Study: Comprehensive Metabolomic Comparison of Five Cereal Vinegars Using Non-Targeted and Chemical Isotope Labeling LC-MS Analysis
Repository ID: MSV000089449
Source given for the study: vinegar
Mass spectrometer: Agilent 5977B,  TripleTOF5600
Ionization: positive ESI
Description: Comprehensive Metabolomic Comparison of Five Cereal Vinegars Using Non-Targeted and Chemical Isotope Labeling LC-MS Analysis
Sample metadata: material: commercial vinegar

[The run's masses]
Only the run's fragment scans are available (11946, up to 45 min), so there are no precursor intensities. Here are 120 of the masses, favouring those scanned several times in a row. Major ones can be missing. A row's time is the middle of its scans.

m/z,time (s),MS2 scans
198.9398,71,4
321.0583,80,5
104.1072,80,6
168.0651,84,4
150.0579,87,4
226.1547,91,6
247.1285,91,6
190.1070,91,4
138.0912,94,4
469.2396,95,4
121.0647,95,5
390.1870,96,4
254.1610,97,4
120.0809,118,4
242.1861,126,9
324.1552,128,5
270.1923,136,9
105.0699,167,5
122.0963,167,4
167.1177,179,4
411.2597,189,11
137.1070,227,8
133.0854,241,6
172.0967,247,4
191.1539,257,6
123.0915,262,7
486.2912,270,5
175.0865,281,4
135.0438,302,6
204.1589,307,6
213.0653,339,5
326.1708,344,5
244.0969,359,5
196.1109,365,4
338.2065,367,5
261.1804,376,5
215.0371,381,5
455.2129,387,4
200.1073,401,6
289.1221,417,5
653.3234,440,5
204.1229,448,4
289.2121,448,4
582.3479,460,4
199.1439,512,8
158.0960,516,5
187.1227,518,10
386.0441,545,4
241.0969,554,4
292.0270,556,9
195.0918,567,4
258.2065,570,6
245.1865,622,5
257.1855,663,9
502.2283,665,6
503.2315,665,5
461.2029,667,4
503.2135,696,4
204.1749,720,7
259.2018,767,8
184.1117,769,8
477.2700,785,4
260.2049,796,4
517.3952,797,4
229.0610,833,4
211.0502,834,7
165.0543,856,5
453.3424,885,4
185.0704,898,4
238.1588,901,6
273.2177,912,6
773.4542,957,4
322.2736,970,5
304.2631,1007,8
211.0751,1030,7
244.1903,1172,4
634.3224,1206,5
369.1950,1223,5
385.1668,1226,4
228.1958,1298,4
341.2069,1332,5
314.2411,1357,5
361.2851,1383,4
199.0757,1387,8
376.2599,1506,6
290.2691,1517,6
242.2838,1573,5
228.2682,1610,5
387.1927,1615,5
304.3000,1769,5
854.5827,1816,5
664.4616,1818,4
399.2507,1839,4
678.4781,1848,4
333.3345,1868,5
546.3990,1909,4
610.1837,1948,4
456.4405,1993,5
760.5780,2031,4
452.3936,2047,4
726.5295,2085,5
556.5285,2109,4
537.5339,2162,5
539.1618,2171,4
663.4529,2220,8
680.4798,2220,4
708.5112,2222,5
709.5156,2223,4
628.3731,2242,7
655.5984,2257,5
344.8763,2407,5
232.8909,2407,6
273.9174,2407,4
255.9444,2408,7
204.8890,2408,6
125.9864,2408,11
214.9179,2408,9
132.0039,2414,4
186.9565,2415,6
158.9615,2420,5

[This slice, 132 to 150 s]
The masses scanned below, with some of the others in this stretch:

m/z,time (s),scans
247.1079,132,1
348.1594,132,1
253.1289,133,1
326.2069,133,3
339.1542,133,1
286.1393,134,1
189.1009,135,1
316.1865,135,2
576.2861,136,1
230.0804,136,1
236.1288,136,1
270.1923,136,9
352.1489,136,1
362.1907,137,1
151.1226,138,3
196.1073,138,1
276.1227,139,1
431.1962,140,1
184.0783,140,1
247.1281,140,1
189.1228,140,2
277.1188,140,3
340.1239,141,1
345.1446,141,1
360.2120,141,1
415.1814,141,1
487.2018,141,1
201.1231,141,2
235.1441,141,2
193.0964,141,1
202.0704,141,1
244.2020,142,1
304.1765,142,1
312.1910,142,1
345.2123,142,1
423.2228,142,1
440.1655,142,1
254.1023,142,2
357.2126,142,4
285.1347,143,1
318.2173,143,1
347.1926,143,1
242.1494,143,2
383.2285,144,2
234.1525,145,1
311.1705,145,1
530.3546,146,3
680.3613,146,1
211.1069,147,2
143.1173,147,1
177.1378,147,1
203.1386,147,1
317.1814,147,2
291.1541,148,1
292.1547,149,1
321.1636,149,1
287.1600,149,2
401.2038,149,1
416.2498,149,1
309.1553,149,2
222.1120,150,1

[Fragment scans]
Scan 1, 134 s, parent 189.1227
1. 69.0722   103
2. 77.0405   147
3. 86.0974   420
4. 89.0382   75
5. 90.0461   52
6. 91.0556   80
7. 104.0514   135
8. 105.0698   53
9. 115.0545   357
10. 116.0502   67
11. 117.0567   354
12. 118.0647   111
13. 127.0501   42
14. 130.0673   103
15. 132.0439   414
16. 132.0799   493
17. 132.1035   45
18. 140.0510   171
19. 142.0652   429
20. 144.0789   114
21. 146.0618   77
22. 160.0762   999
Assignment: Ion formula probably C8H17N2O3+. Some main peaks are unassigned, so the spectrum may be mixed.

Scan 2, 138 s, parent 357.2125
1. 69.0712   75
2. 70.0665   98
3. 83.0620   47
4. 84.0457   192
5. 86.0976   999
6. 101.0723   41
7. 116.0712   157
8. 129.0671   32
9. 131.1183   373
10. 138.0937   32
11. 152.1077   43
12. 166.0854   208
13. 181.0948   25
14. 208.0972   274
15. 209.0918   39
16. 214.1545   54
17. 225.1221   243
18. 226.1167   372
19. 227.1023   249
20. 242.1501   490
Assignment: C16H29N4O5+; most likely C16H28N4O5 as [M+H]+. No structure assigned. Confidence 0.94.
Assigned peaks: m/z 242.1501 C11H20N3O3+; m/z 227.1023 C10H15N2O4+; m/z 214.1545 C10H20N3O2+; m/z 208.0972 C11H14NO3+; m/z 166.0854 C7H10N4O+•; m/z 152.1077 C9H14NO+; m/z 131.1183 C6H15N2O+; m/z 116.0712 C5H10NO2+; m/z 101.0723 C4H9N2O+; m/z 86.0976 C5H12N+; m/z 84.0457 C4H6NO+
Chance of each structure for C16H28N4O5 [M+H]+: Ile-Gln-Pro, CCC(C)C(N)C(=O)NC(CCC(N)=O)C(=O)N1CCCC1C(=O)O 29%; Leu-Gln-Pro, CC(C)CC(N)C(=O)NC(CCC(N)=O)C(=O)N1CCCC1C(=O)O 6%; other 65%

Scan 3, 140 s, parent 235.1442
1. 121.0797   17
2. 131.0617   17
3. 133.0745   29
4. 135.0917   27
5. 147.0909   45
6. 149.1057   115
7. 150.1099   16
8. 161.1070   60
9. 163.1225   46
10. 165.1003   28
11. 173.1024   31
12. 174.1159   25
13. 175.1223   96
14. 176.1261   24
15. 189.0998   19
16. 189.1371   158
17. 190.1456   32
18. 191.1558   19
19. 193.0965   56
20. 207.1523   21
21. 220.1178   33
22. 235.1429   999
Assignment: Ion formula C13H19N2O2+; adduct and structure open. A better scan would help confirm this.

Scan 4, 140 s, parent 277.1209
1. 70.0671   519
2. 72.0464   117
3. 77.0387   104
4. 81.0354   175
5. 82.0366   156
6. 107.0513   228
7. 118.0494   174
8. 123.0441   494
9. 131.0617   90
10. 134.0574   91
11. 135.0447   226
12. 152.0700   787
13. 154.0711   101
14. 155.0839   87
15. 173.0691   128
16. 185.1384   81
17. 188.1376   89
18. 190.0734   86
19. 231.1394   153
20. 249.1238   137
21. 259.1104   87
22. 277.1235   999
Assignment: Mass differences fit H2O to 259.1104. By mass alone: 118.0494 C4H8NO3+, 77.0387 C6H5+.

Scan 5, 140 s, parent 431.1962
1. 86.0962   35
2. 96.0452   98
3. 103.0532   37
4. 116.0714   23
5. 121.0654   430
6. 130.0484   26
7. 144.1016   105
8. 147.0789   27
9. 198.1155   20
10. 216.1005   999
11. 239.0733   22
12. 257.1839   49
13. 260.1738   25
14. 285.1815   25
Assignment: Ion formula probably C26H27N2O4+.

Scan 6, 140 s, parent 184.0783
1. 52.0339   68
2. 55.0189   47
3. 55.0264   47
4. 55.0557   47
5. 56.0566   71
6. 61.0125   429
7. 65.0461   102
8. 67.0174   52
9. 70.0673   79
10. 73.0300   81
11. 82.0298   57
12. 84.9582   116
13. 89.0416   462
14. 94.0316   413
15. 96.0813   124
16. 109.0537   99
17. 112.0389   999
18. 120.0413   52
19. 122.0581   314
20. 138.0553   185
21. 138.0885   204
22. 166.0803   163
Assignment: By mass alone: 96.0813 C6H10N+, 82.0298 C4H4NO+.

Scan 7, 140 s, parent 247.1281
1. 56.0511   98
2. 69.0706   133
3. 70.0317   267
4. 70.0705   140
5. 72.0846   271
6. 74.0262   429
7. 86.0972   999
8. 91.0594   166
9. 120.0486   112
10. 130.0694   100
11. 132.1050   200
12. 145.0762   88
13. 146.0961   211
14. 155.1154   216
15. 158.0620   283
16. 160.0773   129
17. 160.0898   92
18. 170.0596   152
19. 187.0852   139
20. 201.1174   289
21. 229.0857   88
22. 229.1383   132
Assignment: Ion formula C10H19N2O5+; adduct and structure open. A better scan would help confirm this. Some main peaks are unassigned, so the spectrum may be mixed.

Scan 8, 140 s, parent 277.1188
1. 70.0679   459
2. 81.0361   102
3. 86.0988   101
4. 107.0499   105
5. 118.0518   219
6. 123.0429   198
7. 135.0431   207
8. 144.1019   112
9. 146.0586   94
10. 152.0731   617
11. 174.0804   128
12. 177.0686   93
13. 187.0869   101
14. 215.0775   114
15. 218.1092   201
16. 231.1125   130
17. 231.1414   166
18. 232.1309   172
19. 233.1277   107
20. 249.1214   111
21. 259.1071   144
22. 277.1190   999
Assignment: Ion formula probably C14H17N2O4+.

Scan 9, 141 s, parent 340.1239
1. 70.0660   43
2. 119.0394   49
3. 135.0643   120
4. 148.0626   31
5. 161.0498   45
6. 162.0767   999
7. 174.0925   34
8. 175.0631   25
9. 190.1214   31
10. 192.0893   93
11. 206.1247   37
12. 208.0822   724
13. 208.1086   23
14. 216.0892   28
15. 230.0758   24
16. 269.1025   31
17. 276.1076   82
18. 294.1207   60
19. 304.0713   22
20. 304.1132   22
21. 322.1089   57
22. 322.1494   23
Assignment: C13H18N5O6+; most likely C13H17N5O6 as [M+H]+. No structure assigned. Confidence 0.74. Class: Purine nucleosides.
Assigned peaks: m/z 294.1207 C12H16N5O4+ (CH2O2 lost); m/z 192.0893 C8H10N5O+; m/z 70.0660 C4H8N+
Chance of each structure for C13H17N5O6 [M+H]+: Loxoribine, C=CCn1c(=O)n(C2OC(CO)C(O)C2O)c2nc(N)nc(O)c21 10%; O=C(O)CNCc1ncnc2c1ncn2C1OC(CO)C(O)C1O 3%; other 87%

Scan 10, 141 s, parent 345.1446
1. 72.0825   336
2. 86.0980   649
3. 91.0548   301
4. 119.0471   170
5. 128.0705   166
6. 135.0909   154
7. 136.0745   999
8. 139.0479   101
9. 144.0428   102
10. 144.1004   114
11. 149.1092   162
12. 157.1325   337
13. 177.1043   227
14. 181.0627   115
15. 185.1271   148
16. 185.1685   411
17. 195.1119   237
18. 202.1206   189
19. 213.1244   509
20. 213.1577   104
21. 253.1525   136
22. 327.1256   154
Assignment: Ion formula C18H21N2O5+; adduct and structure open. A better scan would help confirm this.

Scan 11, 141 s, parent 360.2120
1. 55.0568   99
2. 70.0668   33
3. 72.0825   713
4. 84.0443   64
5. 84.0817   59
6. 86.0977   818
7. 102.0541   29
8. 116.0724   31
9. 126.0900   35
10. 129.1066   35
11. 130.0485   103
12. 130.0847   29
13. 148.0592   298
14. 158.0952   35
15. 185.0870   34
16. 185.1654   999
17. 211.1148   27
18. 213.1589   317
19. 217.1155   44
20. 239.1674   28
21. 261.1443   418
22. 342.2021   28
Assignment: C16H30N3O6+; most likely C16H29N3O6 as [M+H]+. No structure assigned. Confidence 0.94. Class: Polypeptides.
Assigned peaks: m/z 261.1443 C11H21N2O5+ (C5H9NO lost); m/z 213.1589 C11H21N2O2+; m/z 185.1654 C10H21N2O+; m/z 86.0977 C5H12N+; m/z 84.0817 C5H10N+; m/z 84.0443 C4H6NO+
Chance of each structure for C16H29N3O6 [M+H]+: Ile-Val-Glu, CCC(C)C(N)C(=O)NC(C(=O)NC(CCC(=O)O)C(=O)O)C(C)C 48%; Leu-Val-Glu, CC(C)CC(N)C(=O)NC(C(=O)NC(CCC(=O)O)C(=O)O)C(C)C 6%; Val-Ile-Glu, CCC(C)C(NC(=O)C(N)C(C)C)C(=O)NC(CCC(=O)O)C(=O)O 4%; other 42%

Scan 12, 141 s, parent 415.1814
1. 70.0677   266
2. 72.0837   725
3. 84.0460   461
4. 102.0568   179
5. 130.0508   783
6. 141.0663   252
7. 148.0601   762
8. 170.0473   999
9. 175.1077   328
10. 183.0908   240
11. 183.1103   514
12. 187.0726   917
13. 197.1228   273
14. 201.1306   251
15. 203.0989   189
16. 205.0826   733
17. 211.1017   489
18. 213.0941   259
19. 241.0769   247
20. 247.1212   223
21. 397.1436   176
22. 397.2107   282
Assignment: By mass alone: 130.0508 C5H8NO3+.

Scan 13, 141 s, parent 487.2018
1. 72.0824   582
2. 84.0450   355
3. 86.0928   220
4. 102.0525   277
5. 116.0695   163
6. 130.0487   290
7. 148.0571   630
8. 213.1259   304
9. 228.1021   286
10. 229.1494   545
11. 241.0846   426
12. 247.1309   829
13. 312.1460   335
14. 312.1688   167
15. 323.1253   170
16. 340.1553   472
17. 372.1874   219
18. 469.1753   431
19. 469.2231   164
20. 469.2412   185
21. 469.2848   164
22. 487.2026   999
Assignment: By mass alone: 84.0450 C4H6NO+.

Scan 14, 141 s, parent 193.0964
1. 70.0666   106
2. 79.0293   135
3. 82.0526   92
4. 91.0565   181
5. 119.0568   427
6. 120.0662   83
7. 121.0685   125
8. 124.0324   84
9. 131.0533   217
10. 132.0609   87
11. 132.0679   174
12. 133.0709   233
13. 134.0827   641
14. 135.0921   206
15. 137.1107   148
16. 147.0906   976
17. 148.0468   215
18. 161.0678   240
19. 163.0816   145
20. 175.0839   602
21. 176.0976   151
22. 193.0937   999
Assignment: Mass differences fit CH2O2 to 147.0906. By mass alone: 120.0662 C4H10NO3+, 79.0293 C4H3N2+.

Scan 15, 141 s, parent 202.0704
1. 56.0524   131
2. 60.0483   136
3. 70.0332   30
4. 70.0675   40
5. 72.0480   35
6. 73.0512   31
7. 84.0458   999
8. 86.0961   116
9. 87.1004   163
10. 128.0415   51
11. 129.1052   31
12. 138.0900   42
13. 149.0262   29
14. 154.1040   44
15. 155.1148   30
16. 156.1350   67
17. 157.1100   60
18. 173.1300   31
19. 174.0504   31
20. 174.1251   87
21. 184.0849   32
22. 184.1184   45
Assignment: Ion formula probably C8H12NO5+. Confidence 0.54. Class: Carboxylic acids and derivatives.
Assigned peaks: m/z 86.0961 C5H12N+; m/z 84.0458 C4H6NO+

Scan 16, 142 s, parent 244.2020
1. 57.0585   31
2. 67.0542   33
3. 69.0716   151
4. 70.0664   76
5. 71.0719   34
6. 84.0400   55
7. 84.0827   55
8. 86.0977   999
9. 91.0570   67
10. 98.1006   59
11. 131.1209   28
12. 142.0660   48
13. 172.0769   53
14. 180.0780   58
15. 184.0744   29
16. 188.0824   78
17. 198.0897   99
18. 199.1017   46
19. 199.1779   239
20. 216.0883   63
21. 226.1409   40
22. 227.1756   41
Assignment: C12H26N3O2+; most likely C12H25N3O2 as [M+H]+. No structure assigned. Confidence 0.86. Class: Carboxylic acids and derivatives.
Assigned peaks: m/z 227.1756 C12H23N2O2+ (NH3 lost); m/z 86.0977 C5H12N+; m/z 70.0664 C4H8N+

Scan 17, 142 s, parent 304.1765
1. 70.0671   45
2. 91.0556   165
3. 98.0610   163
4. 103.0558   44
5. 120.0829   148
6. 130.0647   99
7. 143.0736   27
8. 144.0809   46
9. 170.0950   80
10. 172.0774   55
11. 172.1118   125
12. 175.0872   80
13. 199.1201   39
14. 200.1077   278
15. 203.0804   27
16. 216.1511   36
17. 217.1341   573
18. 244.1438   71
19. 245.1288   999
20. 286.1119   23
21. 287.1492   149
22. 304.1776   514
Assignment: Likely N=C(N)NCCCC1NC(=O)C(Cc2ccccc2)NC1=O or a close isomer (C15H21N5O2, [M+H]+). Confidence 0.72. Class: Carboxylic acids and derivatives.
Assigned peaks: m/z 304.1776 precursor; m/z 287.1492 C15H19N4O2+ (NH3 lost); m/z 245.1288 C14H17N2O2+ (CH5N3 lost); m/z 244.1438 C14H18N3O+ (CH4N2O lost); m/z 217.1341 C13H17N2O+ (C2H5N3O lost); m/z 200.1077 C13H14NO+; m/z 175.0872 C10H11N2O+; m/z 172.1118 C12H14N+; m/z 172.0774 C11H10NO+; m/z 144.0809 C10H10N+; m/z 130.0647 C9H8N+; m/z 98.0610 C5H8NO+; m/z 91.0556 C7H7+

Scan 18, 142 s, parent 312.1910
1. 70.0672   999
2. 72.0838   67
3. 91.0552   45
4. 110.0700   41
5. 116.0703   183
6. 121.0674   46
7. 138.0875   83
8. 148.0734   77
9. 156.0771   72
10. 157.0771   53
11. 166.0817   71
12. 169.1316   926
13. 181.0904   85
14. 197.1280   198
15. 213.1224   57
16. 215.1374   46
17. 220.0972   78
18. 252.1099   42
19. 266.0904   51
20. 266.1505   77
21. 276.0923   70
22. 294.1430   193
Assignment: Ion formula C15H26N3O4+; adduct and structure open. Some main peaks are unassigned, so the spectrum may be mixed.

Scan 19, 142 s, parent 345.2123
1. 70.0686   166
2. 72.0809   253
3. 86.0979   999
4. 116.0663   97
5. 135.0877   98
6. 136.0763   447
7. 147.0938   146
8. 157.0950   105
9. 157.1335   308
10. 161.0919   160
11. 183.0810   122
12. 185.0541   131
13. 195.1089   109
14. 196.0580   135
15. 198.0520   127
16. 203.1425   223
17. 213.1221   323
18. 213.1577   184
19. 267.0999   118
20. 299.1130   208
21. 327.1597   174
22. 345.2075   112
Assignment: By mass alone: 161.0919 C6H13N2O3+, 72.0809 C4H10N+.

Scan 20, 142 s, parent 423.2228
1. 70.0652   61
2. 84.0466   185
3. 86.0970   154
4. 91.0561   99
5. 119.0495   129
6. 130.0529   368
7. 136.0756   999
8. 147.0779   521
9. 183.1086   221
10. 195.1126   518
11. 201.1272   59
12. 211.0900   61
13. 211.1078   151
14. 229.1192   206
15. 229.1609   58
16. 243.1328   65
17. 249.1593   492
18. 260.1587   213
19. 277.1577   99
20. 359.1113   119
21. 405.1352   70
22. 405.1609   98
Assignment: Ion formula probably C20H31N4O6+. This spectrum alone may not be enough to confirm it. Confidence 0.58.
Assigned peaks: m/z 249.1593 C14H21N2O2+; m/z 243.1328 C11H19N2O4+; m/z 229.1609 C16H21O+; m/z 229.1192 C10H17N2O4+; m/z 211.1078 C10H15N2O3+; m/z 201.1272 C14H17O+; m/z 195.1126 C10H15N2O2+; m/z 183.1086 C4H15N4O4+; m/z 147.0779 C5H11N2O3+; m/z 136.0756 C8H10NO+; m/z 130.0529 C8H6N2+•; m/z 119.0495 C8H7O+; m/z 86.0970 C5H12N+; m/z 70.0652 C4H8N+
Chance of each structure for C20H30N4O6 [M+H]+: Ile-Gln-Tyr, CCC(C)C(N)C(=O)NC(CCC(N)=O)C(=O)NC(Cc1ccc(O)cc1)C(=O)O 12%; other 88%

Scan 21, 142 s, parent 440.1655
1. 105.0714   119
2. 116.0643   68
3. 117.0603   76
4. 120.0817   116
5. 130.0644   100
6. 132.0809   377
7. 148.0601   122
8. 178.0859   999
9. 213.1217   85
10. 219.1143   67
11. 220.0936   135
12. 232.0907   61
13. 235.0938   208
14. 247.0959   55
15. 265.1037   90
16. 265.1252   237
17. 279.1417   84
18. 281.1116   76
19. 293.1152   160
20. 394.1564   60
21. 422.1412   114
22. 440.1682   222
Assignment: By mass alone: 132.0809 C9H10N+, 120.0817 C8H10N+.

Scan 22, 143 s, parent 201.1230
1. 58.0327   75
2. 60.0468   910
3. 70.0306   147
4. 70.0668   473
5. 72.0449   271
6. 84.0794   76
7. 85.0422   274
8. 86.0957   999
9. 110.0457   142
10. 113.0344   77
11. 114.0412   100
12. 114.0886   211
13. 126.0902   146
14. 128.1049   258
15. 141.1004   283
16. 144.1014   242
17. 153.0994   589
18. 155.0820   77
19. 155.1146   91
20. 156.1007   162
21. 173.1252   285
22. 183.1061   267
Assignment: Ion formula C9H17N2O3+; adduct and structure open. A better scan would help confirm this. Some main peaks are unassigned, so the spectrum may be mixed.

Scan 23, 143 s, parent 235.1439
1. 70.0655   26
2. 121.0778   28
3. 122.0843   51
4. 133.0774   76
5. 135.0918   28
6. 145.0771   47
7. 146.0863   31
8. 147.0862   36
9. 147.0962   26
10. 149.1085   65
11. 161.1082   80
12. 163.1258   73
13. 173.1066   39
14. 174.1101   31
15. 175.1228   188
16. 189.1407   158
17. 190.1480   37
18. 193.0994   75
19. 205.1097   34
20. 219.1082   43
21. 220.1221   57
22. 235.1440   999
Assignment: C13H19N2O2+; most likely C13H18N2O2 as [M+H]+. No structure assigned. Confidence 0.97.
Assigned peaks: m/z 235.1440 precursor; m/z 220.1221 C12H16N2O2+•; m/z 205.1097 C12H15NO2+•; m/z 190.1480 C12H18N2+•; m/z 175.1228 C11H15N2+ (C2H4O2 lost); m/z 173.1066 C11H13N2+ (C2H6O2 lost); m/z 161.1082 C10H13N2+ (C3H6O2 lost); m/z 149.1085 C9H13N2+ (C4H6O2 lost); m/z 145.0771 C9H9N2+ (C4H10O2 lost); m/z 135.0918 C8H11N2+; m/z 133.0774 C8H9N2+; m/z 122.0843 C7H10N2+•; m/z 70.0655 C4H8N+

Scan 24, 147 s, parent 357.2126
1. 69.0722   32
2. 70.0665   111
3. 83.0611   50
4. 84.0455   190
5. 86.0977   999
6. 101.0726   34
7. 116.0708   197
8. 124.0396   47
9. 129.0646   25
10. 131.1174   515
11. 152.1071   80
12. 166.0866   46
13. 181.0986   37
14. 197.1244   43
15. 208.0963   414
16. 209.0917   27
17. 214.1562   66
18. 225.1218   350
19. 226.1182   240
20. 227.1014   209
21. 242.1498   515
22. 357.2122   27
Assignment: C16H29N4O5+; most likely C16H28N4O5 as [M+H]+. No structure assigned. Confidence 0.92.
Assigned peaks: m/z 357.2122 precursor; m/z 242.1498 C11H20N3O3+; m/z 226.1182 C10H16N3O3+; m/z 214.1562 C10H20N3O2+; m/z 197.1244 C5H17N4O4+; m/z 166.0866 C9H12NO2+; m/z 152.1071 C9H14NO+; m/z 131.1174 C6H15N2O+; m/z 124.0396 C6H6NO2+; m/z 116.0708 C5H10NO2+; m/z 86.0977 C5H12N+; m/z 84.0455 C4H6NO+; m/z 83.0611 C4H7N2+
Chance of each structure for C16H28N4O5 [M+H]+: Ile-Gln-Pro, CCC(C)C(N)C(=O)NC(CCC(N)=O)C(=O)N1CCCC1C(=O)O 29%; Leu-Gln-Pro, CC(C)CC(N)C(=O)NC(CCC(N)=O)C(=O)N1CCCC1C(=O)O 6%; other 65%

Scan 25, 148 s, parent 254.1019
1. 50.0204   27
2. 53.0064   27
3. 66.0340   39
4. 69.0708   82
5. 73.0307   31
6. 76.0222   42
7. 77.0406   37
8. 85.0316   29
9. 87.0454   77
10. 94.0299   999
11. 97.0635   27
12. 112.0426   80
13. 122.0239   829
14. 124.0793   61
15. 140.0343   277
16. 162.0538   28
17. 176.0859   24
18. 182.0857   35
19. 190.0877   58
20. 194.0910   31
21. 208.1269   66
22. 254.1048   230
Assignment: C12H16NO5+; most likely C12H15NO5 as [M+H]+. No structure assigned. Confidence 0.84.
Assigned peaks: m/z 254.1048 precursor; m/z 190.0877 C11H12NO2+ (CH2O2 + H2O lost); m/z 140.0343 C6H6NO3+; m/z 122.0239 C6H4NO2+; m/z 94.0299 C5H4NO+; m/z 87.0454 C4H7O2+; m/z 69.0708 C5H9+

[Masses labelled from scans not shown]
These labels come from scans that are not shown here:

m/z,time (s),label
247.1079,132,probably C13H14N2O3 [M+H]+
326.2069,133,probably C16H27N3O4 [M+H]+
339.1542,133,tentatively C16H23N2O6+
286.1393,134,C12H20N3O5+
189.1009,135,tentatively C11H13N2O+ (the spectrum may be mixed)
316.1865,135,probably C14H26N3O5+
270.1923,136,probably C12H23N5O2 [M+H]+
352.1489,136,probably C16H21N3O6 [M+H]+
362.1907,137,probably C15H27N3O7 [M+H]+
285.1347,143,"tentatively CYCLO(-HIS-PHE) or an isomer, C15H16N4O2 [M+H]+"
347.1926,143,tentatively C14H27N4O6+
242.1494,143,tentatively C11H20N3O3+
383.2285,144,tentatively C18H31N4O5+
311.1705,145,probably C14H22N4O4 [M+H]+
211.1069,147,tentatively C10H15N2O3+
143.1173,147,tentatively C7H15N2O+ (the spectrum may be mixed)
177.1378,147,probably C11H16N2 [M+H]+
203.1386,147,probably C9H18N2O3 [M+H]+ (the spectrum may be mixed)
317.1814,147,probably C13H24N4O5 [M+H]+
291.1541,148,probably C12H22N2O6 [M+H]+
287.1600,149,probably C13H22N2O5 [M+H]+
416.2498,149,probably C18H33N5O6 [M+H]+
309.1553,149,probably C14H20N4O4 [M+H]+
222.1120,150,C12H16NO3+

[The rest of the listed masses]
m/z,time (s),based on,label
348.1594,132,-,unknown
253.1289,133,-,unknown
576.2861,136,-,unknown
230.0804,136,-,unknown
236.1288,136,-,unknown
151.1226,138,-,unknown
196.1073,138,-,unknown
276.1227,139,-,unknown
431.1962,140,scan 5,tentatively C26H27N2O4+
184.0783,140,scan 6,unknown
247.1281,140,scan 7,probably C10H19N2O5+ (the spectrum may be mixed)
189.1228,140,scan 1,tentatively C8H17N2O3+ (the spectrum may be mixed)
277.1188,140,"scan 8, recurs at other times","tentatively C14H17N2O4+ (perhaps background, or a peak's tail)"
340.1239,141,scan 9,probably C13H17N5O6 [M+H]+
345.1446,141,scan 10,probably C18H21N2O5+
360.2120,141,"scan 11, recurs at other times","probably C16H29N3O6 [M+H]+ (perhaps background, or a peak's tail)"
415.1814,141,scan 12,unknown
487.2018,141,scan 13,unknown
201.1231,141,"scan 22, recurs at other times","probably C9H17N2O3+ (the spectrum may be mixed) (perhaps background, or a peak's tail)"
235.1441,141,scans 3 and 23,probably C13H18N2O2 [M+H]+
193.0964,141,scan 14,unknown
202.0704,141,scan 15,tentatively C8H12NO5+
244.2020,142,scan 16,probably C12H25N3O2 [M+H]+
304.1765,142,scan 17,"likely N=C(N)NCCCC1NC(=O)C(Cc2ccccc2)NC1=O or an isomer, C15H21N5O2 [M+H]+"
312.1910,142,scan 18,probably C15H26N3O4+ (the spectrum may be mixed)
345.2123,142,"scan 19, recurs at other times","unknown (perhaps background, or a peak's tail)"
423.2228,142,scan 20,tentatively C20H31N4O6+
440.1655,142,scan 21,unknown
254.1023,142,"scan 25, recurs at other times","probably C12H15NO5 [M+H]+ (perhaps background, or a peak's tail)"
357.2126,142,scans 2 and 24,probably C16H28N4O5 [M+H]+
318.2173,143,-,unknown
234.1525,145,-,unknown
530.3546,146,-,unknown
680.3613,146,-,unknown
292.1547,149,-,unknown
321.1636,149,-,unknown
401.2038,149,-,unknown